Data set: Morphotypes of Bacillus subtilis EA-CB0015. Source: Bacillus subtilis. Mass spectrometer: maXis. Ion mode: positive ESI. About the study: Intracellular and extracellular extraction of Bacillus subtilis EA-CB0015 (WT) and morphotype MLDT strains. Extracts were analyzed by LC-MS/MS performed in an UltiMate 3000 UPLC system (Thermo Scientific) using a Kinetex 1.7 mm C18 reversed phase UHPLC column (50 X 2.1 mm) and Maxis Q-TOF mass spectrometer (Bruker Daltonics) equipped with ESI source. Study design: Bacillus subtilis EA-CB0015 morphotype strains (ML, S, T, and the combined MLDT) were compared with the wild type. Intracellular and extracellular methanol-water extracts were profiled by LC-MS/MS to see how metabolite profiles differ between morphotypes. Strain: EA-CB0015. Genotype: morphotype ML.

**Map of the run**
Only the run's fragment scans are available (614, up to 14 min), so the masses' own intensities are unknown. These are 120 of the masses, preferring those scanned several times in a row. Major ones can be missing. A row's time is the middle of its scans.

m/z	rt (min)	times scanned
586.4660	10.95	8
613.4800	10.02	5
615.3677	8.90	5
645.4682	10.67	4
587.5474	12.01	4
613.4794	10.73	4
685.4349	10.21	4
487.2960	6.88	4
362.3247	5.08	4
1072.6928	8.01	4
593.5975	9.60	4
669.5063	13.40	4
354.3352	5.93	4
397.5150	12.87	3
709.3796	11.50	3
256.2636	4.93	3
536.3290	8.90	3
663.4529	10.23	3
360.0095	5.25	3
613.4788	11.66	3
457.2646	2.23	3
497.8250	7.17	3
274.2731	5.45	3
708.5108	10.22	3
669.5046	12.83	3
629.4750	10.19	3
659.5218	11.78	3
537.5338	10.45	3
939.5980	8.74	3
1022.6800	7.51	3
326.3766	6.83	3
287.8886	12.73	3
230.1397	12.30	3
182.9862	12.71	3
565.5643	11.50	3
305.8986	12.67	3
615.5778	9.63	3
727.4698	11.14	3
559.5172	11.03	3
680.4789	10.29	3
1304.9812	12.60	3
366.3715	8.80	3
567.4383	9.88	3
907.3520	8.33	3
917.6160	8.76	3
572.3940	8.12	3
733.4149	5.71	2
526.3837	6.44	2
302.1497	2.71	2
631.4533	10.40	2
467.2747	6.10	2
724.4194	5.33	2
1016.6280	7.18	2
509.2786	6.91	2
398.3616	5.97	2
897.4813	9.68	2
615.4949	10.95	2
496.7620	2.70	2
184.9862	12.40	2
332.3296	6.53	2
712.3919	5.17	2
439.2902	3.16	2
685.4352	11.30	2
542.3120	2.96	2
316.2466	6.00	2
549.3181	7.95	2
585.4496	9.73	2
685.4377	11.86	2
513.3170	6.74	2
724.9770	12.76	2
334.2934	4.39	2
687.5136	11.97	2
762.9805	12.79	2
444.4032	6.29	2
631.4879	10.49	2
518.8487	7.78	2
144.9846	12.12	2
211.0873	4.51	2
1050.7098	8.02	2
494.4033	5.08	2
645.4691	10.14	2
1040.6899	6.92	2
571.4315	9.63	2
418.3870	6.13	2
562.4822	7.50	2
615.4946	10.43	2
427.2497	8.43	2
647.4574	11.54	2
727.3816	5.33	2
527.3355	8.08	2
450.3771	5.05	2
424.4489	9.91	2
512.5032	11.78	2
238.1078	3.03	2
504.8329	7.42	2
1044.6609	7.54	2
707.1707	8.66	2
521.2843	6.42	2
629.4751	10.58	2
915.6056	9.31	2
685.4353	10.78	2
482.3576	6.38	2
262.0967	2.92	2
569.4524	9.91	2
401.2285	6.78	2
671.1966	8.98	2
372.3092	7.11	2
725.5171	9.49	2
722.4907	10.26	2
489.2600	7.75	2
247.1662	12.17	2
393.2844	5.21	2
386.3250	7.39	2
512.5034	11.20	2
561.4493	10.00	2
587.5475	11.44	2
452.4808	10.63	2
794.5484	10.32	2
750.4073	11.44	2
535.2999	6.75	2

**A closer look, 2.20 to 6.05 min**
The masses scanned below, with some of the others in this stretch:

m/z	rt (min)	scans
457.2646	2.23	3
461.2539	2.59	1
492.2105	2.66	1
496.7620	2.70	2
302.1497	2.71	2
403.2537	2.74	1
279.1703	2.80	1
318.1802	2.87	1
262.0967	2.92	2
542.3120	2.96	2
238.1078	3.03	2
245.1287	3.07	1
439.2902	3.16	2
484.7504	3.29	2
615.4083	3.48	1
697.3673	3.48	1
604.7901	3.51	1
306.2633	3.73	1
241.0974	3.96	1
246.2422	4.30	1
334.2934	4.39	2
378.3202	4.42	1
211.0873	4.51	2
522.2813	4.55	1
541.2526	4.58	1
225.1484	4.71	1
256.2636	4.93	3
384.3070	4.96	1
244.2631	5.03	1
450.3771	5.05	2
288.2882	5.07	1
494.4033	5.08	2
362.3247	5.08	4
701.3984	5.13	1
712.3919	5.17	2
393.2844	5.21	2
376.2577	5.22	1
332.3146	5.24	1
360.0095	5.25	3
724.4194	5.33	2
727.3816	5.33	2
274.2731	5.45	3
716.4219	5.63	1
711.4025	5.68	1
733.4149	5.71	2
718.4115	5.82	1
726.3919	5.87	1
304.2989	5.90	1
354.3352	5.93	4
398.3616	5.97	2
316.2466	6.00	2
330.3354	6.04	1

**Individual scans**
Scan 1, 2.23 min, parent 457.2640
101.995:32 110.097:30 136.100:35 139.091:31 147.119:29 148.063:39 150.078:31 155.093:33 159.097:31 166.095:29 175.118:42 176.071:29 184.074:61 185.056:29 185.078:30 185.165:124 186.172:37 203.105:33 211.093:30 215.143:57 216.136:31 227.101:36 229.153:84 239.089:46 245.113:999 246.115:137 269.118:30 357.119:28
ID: C21H37N4O7+; most likely C21H36N4O7 as [M+H]+. No structure assigned. Estimated probability 0.94.
Ranked candidates for C21H36N4O7 [M+H]+: CCC(C)C(NC(=O)C(N)C(C)C)C(=O)N1CCCC1C(=O)NC(CCC(=O)O)C(=O)O (in silico), p=0.06 | CCC(C)C(N)C(=O)NC(C(=O)N1CCCC1C(=O)NC(CCC(=O)O)C(=O)O)C(C)C (in silico), p=0.03 | CC(C)CC(N)C(=O)NC(C(=O)N1CCCC1C(=O)NC(CCC(=O)O)C(=O)O)C(C)C (in silico), p=0.03 | CC(C)CC(NC(=O)C(N)C(C)C)C(=O)N1CCCC1C(=O)NC(CCC(=O)O)C(=O)O (in silico), p=0.03 | not listed, p=0.85
Peaks: m/z 175.118 C6H15N4O2+ | m/z 185.165 C10H21N2O+ | m/z 215.143 C15H19O+ | m/z 239.089 C7H15N2O7+ | m/z 245.113 C10H17N2O5+

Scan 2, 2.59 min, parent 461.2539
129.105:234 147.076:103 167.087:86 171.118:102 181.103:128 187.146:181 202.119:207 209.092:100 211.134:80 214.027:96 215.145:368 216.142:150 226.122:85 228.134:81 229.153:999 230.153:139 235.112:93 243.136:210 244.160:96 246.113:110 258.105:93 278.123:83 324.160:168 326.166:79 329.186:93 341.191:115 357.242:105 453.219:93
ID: Fragments with one fitting formula: 171.118 C13H15+, 147.076 C5H11N2O3+.

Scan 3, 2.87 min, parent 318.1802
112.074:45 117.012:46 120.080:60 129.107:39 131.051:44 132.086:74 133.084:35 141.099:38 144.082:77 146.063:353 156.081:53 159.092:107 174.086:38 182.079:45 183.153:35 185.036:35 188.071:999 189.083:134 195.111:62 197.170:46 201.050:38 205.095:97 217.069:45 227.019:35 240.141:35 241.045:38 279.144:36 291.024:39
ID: C17H24N3O3+; most likely C17H23N3O3 as [M+H]+. No structure assigned. Estimated probability 0.97.
Peaks: m/z 144.082 C10H10N+ | m/z 156.081 C11H10N+ | m/z 159.092 C10H11N2+ | m/z 188.071 C11H10NO2+

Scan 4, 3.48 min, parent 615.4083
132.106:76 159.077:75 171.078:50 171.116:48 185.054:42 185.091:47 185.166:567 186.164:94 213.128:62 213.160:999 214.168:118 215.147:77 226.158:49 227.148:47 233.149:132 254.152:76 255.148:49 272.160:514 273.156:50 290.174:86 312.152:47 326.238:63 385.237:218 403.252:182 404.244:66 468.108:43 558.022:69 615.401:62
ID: C29H55N6O8+; most likely C29H54N6O8 as [M+H]+. No structure assigned. Estimated probability 0.94.
Peaks: m/z 159.077 C6H11N2O3+ | m/z 171.078 C7H11N2O3+ | m/z 185.166 C10H21N2O+ | m/z 213.128 C15H17O+ | m/z 213.160 C11H21N2O2+ | m/z 214.168 C9H20N5O+ | m/z 233.149 C10H21N2O4+ | m/z 254.152 C12H20N3O3+ | m/z 273.156 C11H21N4O4+ | m/z 326.238 C12H32N5O5+ | m/z 385.237 C19H33N2O6+ | m/z 403.252 C13H35N6O8+ | m/z 404.244 C18H34N3O7+

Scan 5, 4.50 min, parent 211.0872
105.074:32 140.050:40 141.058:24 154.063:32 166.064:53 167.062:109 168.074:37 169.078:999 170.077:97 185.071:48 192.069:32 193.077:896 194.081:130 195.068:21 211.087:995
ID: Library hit: 1-acetyl beta carboline; C13H10N2O; [M+H]+; O=C(C)c1nccc2c1[nH]c1ccccc12.
Peaks: m/z 167.062 C11H7N2+ | m/z 169.078 C11H9N2+ | m/z 185.071 C11H9N2O+ | m/z 193.077 C13H9N2+ | m/z 211.087 C13H11N2O+ (precursor)

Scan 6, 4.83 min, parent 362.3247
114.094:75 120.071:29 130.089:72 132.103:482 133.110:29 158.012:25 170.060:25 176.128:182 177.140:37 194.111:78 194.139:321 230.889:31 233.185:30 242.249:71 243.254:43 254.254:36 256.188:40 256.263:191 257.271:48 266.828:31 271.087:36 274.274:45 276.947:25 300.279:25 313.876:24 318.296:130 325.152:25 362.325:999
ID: C20H44NO4+; most likely C20H44NO4 as [M]+. No structure assigned. Estimated probability 0.91.
Ranked candidates for C20H44NO4 [M]+: CCCCCCCCCCCC[N+](CCO)(CCO)CCOCCO (in silico), p=0.22 | not listed, p=0.78
Peaks: m/z 132.103 C6H14NO2+ | m/z 176.128 C8H18NO3+ | m/z 194.139 C8H20NO4+ | m/z 242.249 C15H32NO+ | m/z 256.263 C16H34NO+ | m/z 274.274 C16H36NO2+ | m/z 362.325 C20H44NO4+ (precursor)

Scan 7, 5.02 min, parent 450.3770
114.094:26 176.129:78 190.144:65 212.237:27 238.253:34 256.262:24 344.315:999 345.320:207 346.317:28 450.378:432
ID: Tentatively CCCCCCCCCCCCN(CCOCCOCCO)CCOCCOCCO or a related isomer (C24H51NO6, [M+H]+). Estimated probability 0.68.
Peaks: m/z 176.129 C8H18NO3+ | m/z 190.144 C9H20NO3+ | m/z 344.315 C20H42NO3+ | m/z 450.378 C24H52NO6+ (precursor)

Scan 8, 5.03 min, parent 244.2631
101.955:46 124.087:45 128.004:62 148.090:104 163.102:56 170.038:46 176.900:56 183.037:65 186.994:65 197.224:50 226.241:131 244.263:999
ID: Ion formula probably C15H34NO+.

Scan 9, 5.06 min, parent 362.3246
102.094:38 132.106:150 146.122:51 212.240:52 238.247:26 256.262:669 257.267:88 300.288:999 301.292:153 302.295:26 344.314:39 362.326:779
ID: Formula candidates: C20H44NO4+, score 0.84. The first would be C20H43NO4 as [M+H]+. Under C20H44NO4+: assigned product ions: 300.288 C18H38NO2+, 256.262 C16H34NO+.

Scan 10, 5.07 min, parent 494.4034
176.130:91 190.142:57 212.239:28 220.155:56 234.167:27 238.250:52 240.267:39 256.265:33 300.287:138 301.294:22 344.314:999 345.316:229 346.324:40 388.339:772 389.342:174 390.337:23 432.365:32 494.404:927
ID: Ion formula C26H56NO7+; adduct and structure open. A better scan would help confirm this.

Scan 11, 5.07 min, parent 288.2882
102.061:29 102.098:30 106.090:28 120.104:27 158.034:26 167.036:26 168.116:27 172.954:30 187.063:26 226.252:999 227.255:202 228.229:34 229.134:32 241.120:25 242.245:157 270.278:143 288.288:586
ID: Formula candidates: C17H38NO2+, score 0.65. The first would be C17H37NO2 as [M+H]+. Under C17H38NO2+: fragments: 270.278 C17H36NO+, 226.252 C15H32N+. Neutral losses: H2O to 270.278.

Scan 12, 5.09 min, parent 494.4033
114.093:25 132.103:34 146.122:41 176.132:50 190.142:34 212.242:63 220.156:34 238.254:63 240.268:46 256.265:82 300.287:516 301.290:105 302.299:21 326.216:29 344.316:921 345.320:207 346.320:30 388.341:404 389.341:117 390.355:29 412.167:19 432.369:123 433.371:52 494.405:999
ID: C26H56NO7+; most likely C26H55NO7 as [M+H]+. No structure assigned. Estimated probability 0.92.
Ranked candidates for C26H55NO7 [M+H]+: CCCCCCCCCCCCN(CCOCCOCCO)CCOCCOCCOCCO (in silico), p=0.22 | not listed, p=0.78
Peaks: m/z 238.254 C16H32N+ | m/z 240.268 C16H34N+ | m/z 256.265 C16H34NO+ | m/z 344.316 C20H42NO3+ | m/z 388.341 C22H46NO4+ | m/z 432.369 C24H50NO5+ | m/z 494.405 C26H56NO7+ (precursor)

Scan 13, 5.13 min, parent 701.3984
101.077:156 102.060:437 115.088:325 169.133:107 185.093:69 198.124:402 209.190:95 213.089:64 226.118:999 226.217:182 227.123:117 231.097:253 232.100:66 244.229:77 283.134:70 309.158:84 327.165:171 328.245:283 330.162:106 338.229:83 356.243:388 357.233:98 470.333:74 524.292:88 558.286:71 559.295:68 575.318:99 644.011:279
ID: Formula candidates: C42H52F3N4O2+, score 0.30; C40H51F2N6O3+, score 0.24. Fragments with one fitting formula: 115.088 C5H11N2O+.

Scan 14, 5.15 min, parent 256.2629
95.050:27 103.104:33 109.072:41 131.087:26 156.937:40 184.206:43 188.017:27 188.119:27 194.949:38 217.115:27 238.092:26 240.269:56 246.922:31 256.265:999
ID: Ion formula probably C16H34NO+.

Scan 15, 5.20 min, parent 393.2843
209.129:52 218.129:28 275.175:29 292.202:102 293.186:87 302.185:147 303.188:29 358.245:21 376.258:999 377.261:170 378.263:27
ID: Tentatively CC(C)(C)C(=O)Nc1cc(NC(=O)C(C)(C)C)cc(NC(=O)C(C)(C)C)c1 (C21H33N3O3, [M+NH4]+). Estimated probability 0.67.
Ranked candidates for C21H33N3O3 [M+NH4]+: CC(C)(C)C(=O)Nc1cc(NC(=O)C(C)(C)C)cc(NC(=O)C(C)(C)C)c1, p=0.67 | N-[3,5-bis(2-methylbutanoylamino)phenyl]-2-methylbutanamide, CCC(C)C(=O)Nc1cc(NC(=O)C(C)CC)cc(NC(=O)C(C)CC)c1, p=0.05 | not listed, p=0.28
Peaks: m/z 209.129 C11H17N2O2+ | m/z 292.202 C16H26N3O2+ | m/z 293.186 C16H25N2O3+ | m/z 376.258 C21H34N3O3+

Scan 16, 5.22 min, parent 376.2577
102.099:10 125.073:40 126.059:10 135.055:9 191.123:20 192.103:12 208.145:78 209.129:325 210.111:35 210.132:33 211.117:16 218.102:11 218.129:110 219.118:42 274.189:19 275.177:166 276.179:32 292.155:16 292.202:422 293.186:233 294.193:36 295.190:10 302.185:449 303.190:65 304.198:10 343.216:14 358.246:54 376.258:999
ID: Elutes with scan 15, and together they fit one molecule, C21H33N3O3, as [M+NH4]+ there and [M+H]+ here. [M+H]+ of C21H33N3O3, probably CC(C)(C)C(=O)Nc1cc(NC(=O)C(C)(C)C)cc(NC(=O)C(C)(C)C)c1. Estimated probability 0.70.
Ranked candidates for C21H33N3O3 [M+H]+: CC(C)(C)C(=O)Nc1cc(NC(=O)C(C)(C)C)cc(NC(=O)C(C)(C)C)c1, p=0.70 | not listed, p=0.30
Peaks: m/z 208.145 C11H18N3O+ | m/z 209.129 C11H17N2O2+ | m/z 218.129 C12H16N3O+ | m/z 275.177 C16H23N2O2+ (*c1cc(NC(=O)C(C)(C)C)cc(NC(=O)C(C)(C)C)c1) | m/z 292.202 C16H26N3O2+ (*Nc1cc(NC(=O)C(C)(C)C)cc(NC(=O)C(C)(C)C)c1) | m/z 293.186 C16H25N2O3+ | m/z 302.185 C17H24N3O2+ | m/z 376.258 C21H34N3O3+ (precursor)

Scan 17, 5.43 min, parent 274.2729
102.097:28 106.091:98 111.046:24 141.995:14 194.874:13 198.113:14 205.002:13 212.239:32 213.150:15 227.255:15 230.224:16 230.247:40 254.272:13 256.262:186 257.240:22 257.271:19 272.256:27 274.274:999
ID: C16H36NO2+; most likely C16H35NO2 as [M+H]+. No structure assigned. A better scan would help confirm this. Estimated probability 0.79.
Ranked candidates for C16H35NO2 [M+H]+: Lauryldiethanolamine, CCCCCCCCCCCCN(CCO)CCO, p=0.13 | not listed, p=0.87
Peaks: m/z 212.239 C14H30N+ | m/z 230.247 C14H32NO+ | m/z 256.262 C16H34NO+ | m/z 274.274 C16H36NO2+ (precursor)

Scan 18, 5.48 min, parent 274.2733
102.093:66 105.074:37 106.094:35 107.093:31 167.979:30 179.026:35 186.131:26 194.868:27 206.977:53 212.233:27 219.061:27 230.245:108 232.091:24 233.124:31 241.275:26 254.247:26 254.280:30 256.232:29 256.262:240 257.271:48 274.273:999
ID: C16H36NO2+; most likely C16H35NO2 as [M+H]+. No structure assigned.

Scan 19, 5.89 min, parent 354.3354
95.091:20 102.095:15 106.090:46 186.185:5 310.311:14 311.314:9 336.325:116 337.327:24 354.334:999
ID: Ion formula probably C22H44NO2+. A better scan would help confirm this. Estimated probability 0.88.
Peaks: m/z 186.185 C11H24NO+ | m/z 310.311 C20H40NO+ | m/z 336.325 C22H42NO+ | m/z 354.334 C22H44NO2+ (precursor)

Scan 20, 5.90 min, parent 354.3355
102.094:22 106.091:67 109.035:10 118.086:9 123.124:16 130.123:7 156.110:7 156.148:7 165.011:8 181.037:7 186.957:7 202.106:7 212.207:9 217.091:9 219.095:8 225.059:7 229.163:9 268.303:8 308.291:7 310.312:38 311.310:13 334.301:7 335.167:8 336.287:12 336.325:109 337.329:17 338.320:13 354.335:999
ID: Ion formula C22H44NO2+; adduct and structure open. Estimated probability 0.90.
Peaks: m/z 118.086 C5H12NO2+ | m/z 130.123 C7H16NO+ | m/z 268.303 C18H38N+ | m/z 310.312 C20H40NO+ | m/z 336.325 C22H42NO+ | m/z 354.335 C22H44NO2+ (precursor)

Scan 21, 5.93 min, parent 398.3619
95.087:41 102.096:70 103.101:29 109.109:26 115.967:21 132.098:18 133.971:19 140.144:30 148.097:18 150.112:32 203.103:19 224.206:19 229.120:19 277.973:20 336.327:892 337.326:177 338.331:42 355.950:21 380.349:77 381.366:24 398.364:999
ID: C24H48NO3+; most likely C24H47NO3 as [M+H]+. No structure assigned. Estimated probability 0.76.
Ranked candidates for C24H47NO3 [M+H]+: CCCCCC=CCC=CCCCCCCCCN(CCO)CCOCCO, p=0.46 | not listed, p=0.54
Peaks: m/z 336.327 C22H42NO+ | m/z 398.364 C24H48NO3+ (precursor)

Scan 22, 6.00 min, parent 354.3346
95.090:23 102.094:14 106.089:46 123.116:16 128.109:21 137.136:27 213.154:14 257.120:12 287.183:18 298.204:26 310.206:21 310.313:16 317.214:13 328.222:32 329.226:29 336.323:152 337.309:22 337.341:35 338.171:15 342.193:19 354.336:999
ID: Ion formula probably C22H44NO2+. A better scan would help confirm this.

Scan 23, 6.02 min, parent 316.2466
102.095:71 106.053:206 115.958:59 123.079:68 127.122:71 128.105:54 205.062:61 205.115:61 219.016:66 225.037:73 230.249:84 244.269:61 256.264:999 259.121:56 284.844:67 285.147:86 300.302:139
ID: Ion formula C17H34NO4+; adduct and structure open. Estimated probability 0.95. Class: Carboxylic acids and derivatives. A better scan would help confirm this.
Peaks: m/z 230.249 C14H32NO+

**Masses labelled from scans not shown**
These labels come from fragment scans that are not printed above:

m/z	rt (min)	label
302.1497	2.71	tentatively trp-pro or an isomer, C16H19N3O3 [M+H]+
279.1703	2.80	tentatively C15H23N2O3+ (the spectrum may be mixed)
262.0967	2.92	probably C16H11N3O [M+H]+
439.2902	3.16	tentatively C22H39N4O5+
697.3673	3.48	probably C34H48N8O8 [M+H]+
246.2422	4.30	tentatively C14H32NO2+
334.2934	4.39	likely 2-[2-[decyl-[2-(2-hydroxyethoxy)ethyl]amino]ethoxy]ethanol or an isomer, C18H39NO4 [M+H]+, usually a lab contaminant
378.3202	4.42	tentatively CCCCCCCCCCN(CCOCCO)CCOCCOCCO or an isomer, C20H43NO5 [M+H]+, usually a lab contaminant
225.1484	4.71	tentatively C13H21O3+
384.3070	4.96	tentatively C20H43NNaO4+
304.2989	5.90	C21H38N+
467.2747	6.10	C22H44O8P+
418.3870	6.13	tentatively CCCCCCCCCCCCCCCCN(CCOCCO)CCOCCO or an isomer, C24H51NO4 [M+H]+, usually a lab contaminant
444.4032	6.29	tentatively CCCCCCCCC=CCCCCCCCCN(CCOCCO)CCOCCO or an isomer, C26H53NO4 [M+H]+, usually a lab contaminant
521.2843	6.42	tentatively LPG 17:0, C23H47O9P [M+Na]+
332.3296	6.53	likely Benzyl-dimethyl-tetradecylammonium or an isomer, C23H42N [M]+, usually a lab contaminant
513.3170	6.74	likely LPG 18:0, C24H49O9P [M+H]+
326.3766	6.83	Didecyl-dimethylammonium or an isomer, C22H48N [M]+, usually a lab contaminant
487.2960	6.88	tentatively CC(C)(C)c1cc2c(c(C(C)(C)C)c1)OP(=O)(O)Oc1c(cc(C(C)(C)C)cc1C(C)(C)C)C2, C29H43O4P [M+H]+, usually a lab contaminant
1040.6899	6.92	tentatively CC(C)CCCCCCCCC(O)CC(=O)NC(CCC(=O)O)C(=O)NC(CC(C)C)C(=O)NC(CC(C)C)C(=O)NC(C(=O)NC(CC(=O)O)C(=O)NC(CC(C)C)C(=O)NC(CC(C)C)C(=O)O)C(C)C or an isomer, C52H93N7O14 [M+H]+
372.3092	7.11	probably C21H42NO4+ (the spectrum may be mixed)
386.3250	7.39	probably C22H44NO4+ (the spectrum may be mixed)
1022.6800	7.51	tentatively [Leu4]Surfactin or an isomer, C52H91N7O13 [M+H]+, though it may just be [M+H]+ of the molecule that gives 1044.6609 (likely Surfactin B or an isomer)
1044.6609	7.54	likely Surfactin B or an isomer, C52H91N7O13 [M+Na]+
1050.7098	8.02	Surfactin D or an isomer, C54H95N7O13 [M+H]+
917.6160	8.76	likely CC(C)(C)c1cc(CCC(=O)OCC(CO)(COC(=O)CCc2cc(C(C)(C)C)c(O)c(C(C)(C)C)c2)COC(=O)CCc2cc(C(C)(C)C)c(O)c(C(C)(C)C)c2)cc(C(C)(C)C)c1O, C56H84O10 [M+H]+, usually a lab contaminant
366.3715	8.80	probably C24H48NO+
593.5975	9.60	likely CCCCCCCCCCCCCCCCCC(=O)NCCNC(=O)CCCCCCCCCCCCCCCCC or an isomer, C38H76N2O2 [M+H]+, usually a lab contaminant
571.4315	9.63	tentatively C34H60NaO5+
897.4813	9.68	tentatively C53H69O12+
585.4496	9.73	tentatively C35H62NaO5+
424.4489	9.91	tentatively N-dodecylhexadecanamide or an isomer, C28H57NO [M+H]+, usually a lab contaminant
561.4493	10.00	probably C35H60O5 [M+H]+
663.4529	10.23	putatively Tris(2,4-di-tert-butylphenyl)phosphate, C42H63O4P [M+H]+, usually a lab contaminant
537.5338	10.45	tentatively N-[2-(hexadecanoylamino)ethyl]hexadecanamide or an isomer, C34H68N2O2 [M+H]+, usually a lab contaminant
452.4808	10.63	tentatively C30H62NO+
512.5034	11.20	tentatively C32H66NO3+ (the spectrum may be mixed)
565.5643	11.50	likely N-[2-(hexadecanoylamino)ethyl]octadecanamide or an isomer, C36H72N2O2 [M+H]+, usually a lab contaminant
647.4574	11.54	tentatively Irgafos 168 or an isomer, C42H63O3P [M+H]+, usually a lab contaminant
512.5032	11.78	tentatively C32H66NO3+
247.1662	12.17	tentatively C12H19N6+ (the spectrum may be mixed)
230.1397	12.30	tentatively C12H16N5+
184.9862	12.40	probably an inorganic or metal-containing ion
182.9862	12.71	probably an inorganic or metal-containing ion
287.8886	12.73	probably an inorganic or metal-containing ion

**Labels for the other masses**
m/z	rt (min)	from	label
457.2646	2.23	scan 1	probably C21H36N4O7 [M+H]+
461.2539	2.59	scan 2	unknown
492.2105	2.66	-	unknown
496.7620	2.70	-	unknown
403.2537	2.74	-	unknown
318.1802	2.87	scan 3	probably C17H23N3O3 [M+H]+
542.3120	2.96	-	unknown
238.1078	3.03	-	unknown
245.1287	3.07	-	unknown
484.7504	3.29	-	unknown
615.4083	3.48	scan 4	probably C29H54N6O8 [M+H]+
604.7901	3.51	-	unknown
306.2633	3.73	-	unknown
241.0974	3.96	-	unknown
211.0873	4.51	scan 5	putatively 1-acetyl beta carboline, C13H10N2O [M+H]+
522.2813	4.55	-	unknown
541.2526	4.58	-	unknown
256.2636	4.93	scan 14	tentatively C16H34NO+
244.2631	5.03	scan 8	tentatively C15H34NO+
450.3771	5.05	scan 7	tentatively CCCCCCCCCCCCN(CCOCCOCCO)CCOCCOCCO or an isomer, C24H51NO6 [M+H]+, usually a lab contaminant
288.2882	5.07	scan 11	unknown
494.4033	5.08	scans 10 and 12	probably C26H55NO7 [M+H]+
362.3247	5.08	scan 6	probably C20H44NO4 [M]+
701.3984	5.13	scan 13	unknown
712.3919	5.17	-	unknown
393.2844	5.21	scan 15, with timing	probably [M+NH4]+ of the molecule that gives 376.2577 (C21H33N3O3), usually a lab contaminant
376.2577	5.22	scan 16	likely CC(C)(C)C(=O)Nc1cc(NC(=O)C(C)(C)C)cc(NC(=O)C(C)(C)C)c1, C21H33N3O3 [M+H]+, usually a lab contaminant
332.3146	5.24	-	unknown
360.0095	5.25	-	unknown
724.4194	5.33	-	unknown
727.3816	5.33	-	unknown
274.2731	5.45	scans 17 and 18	probably C16H35NO2 [M+H]+
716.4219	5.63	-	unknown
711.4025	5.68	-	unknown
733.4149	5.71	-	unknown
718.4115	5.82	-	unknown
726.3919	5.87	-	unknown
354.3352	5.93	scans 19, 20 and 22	tentatively C22H44NO2+
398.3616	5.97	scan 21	probably C24H47NO3 [M+H]+
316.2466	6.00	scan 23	probably C17H34NO4+
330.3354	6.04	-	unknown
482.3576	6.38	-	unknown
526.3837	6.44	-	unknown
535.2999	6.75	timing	probably [M+Na]+ of the molecule that gives 513.3170 (likely LPG 18:0)
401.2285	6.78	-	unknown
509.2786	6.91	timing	probably [M+Na]+ of the molecule that gives 487.2960 (C29H43O4P), usually a lab contaminant
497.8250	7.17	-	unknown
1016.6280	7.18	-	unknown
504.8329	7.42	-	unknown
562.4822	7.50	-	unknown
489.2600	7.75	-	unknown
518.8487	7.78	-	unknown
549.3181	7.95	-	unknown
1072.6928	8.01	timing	probably [M+Na]+ of the molecule that gives 1050.7098 (Surfactin D or an isomer)
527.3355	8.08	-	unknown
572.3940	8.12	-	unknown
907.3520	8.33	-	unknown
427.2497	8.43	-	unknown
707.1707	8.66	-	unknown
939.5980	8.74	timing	probably [M+Na]+ of the molecule that gives 917.6160 (C56H84O10), usually a lab contaminant
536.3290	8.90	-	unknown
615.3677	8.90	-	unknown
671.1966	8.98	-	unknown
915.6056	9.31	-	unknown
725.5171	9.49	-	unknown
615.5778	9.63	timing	probably [M+Na]+ of the molecule that gives 593.5975 (C38H76N2O2), usually a lab contaminant
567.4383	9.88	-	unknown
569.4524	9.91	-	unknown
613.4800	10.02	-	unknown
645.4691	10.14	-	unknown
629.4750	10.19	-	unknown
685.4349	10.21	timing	probably [M+Na]+ of the molecule that gives 663.4529 (putatively Tris(2,4-di-tert-butylphenyl)phosphate), usually a lab contaminant
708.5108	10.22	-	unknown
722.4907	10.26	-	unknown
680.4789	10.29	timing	probably [M+NH4]+ of the molecule that gives 663.4529 (putatively Tris(2,4-di-tert-butylphenyl)phosphate), usually a lab contaminant
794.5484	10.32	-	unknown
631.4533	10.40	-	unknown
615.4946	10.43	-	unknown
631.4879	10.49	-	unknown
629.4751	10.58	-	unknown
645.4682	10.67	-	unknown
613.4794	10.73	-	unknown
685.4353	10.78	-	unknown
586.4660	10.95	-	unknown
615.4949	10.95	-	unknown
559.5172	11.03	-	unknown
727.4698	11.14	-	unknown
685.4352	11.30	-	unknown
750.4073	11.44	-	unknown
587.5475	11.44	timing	probably [M+Na]+ of the molecule that gives 565.5643 (likely N-[2-(hexadecanoylamino)ethyl]octadecanamide or an isomer), usually a lab contaminant
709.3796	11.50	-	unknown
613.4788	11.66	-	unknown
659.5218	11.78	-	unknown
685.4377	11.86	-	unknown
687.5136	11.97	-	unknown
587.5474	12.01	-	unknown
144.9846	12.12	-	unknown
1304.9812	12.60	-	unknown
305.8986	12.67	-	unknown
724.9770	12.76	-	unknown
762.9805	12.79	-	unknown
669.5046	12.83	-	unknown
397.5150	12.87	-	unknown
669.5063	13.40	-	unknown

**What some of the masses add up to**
- At 5.22 min, 2 masses probably come from one molecule, likely CC(C)(C)C(=O)Nc1cc(NC(=O)C(C)(C)C)cc(NC(=O)C(C)(C)C)c1 (C21H33N3O3), usually a lab contaminant: 376.2577 [M+H]+ and 393.2844 [M+NH4]+.
- At 6.74 min, 2 masses probably come from one molecule, likely LPG 18:0 (C24H49O9P): 513.3170 [M+H]+ and 535.2999 [M+Na]+.
- At 6.88 min, 2 masses probably come from one molecule, tentatively CC(C)(C)c1cc2c(c(C(C)(C)C)c1)OP(=O)(O)Oc1c(cc(C(C)(C)C)cc1C(C)(C)C)C2 (C29H43O4P), usually a lab contaminant: 487.2960 [M+H]+ and 509.2786 [M+Na]+.
- At 8.02 min, 2 masses probably come from one molecule, Surfactin D or an isomer (C54H95N7O13): 1050.7098 [M+H]+ and 1072.6928 [M+Na]+.
- At 8.76 min, 2 masses probably come from one molecule, likely CC(C)(C)c1cc(CCC(=O)OCC(CO)(COC(=O)CCc2cc(C(C)(C)C)c(O)c(C(C)(C)C)c2)COC(=O)CCc2cc(C(C)(C)C)c(O)c(C(C)(C)C)c2)cc(C(C)(C)C)c1O (C56H84O10), usually a lab contaminant: 917.6160 [M+H]+ and 939.5980 [M+Na]+.
- At 9.60 min, 2 masses probably come from one molecule, likely CCCCCCCCCCCCCCCCCC(=O)NCCNC(=O)CCCCCCCCCCCCCCCCC or an isomer (C38H76N2O2), usually a lab contaminant: 593.5975 [M+H]+ and 615.5778 [M+Na]+.
- At 10.23 min, 3 masses probably come from one molecule, putatively Tris(2,4-di-tert-butylphenyl)phosphate (C42H63O4P), usually a lab contaminant: 663.4529 [M+H]+, 685.4349 [M+Na]+ and 680.4789 [M+NH4]+.
- At 11.50 min, 2 masses probably come from one molecule, likely N-[2-(hexadecanoylamino)ethyl]octadecanamide or an isomer (C36H72N2O2), usually a lab contaminant: 565.5643 [M+H]+ and 587.5475 [M+Na]+.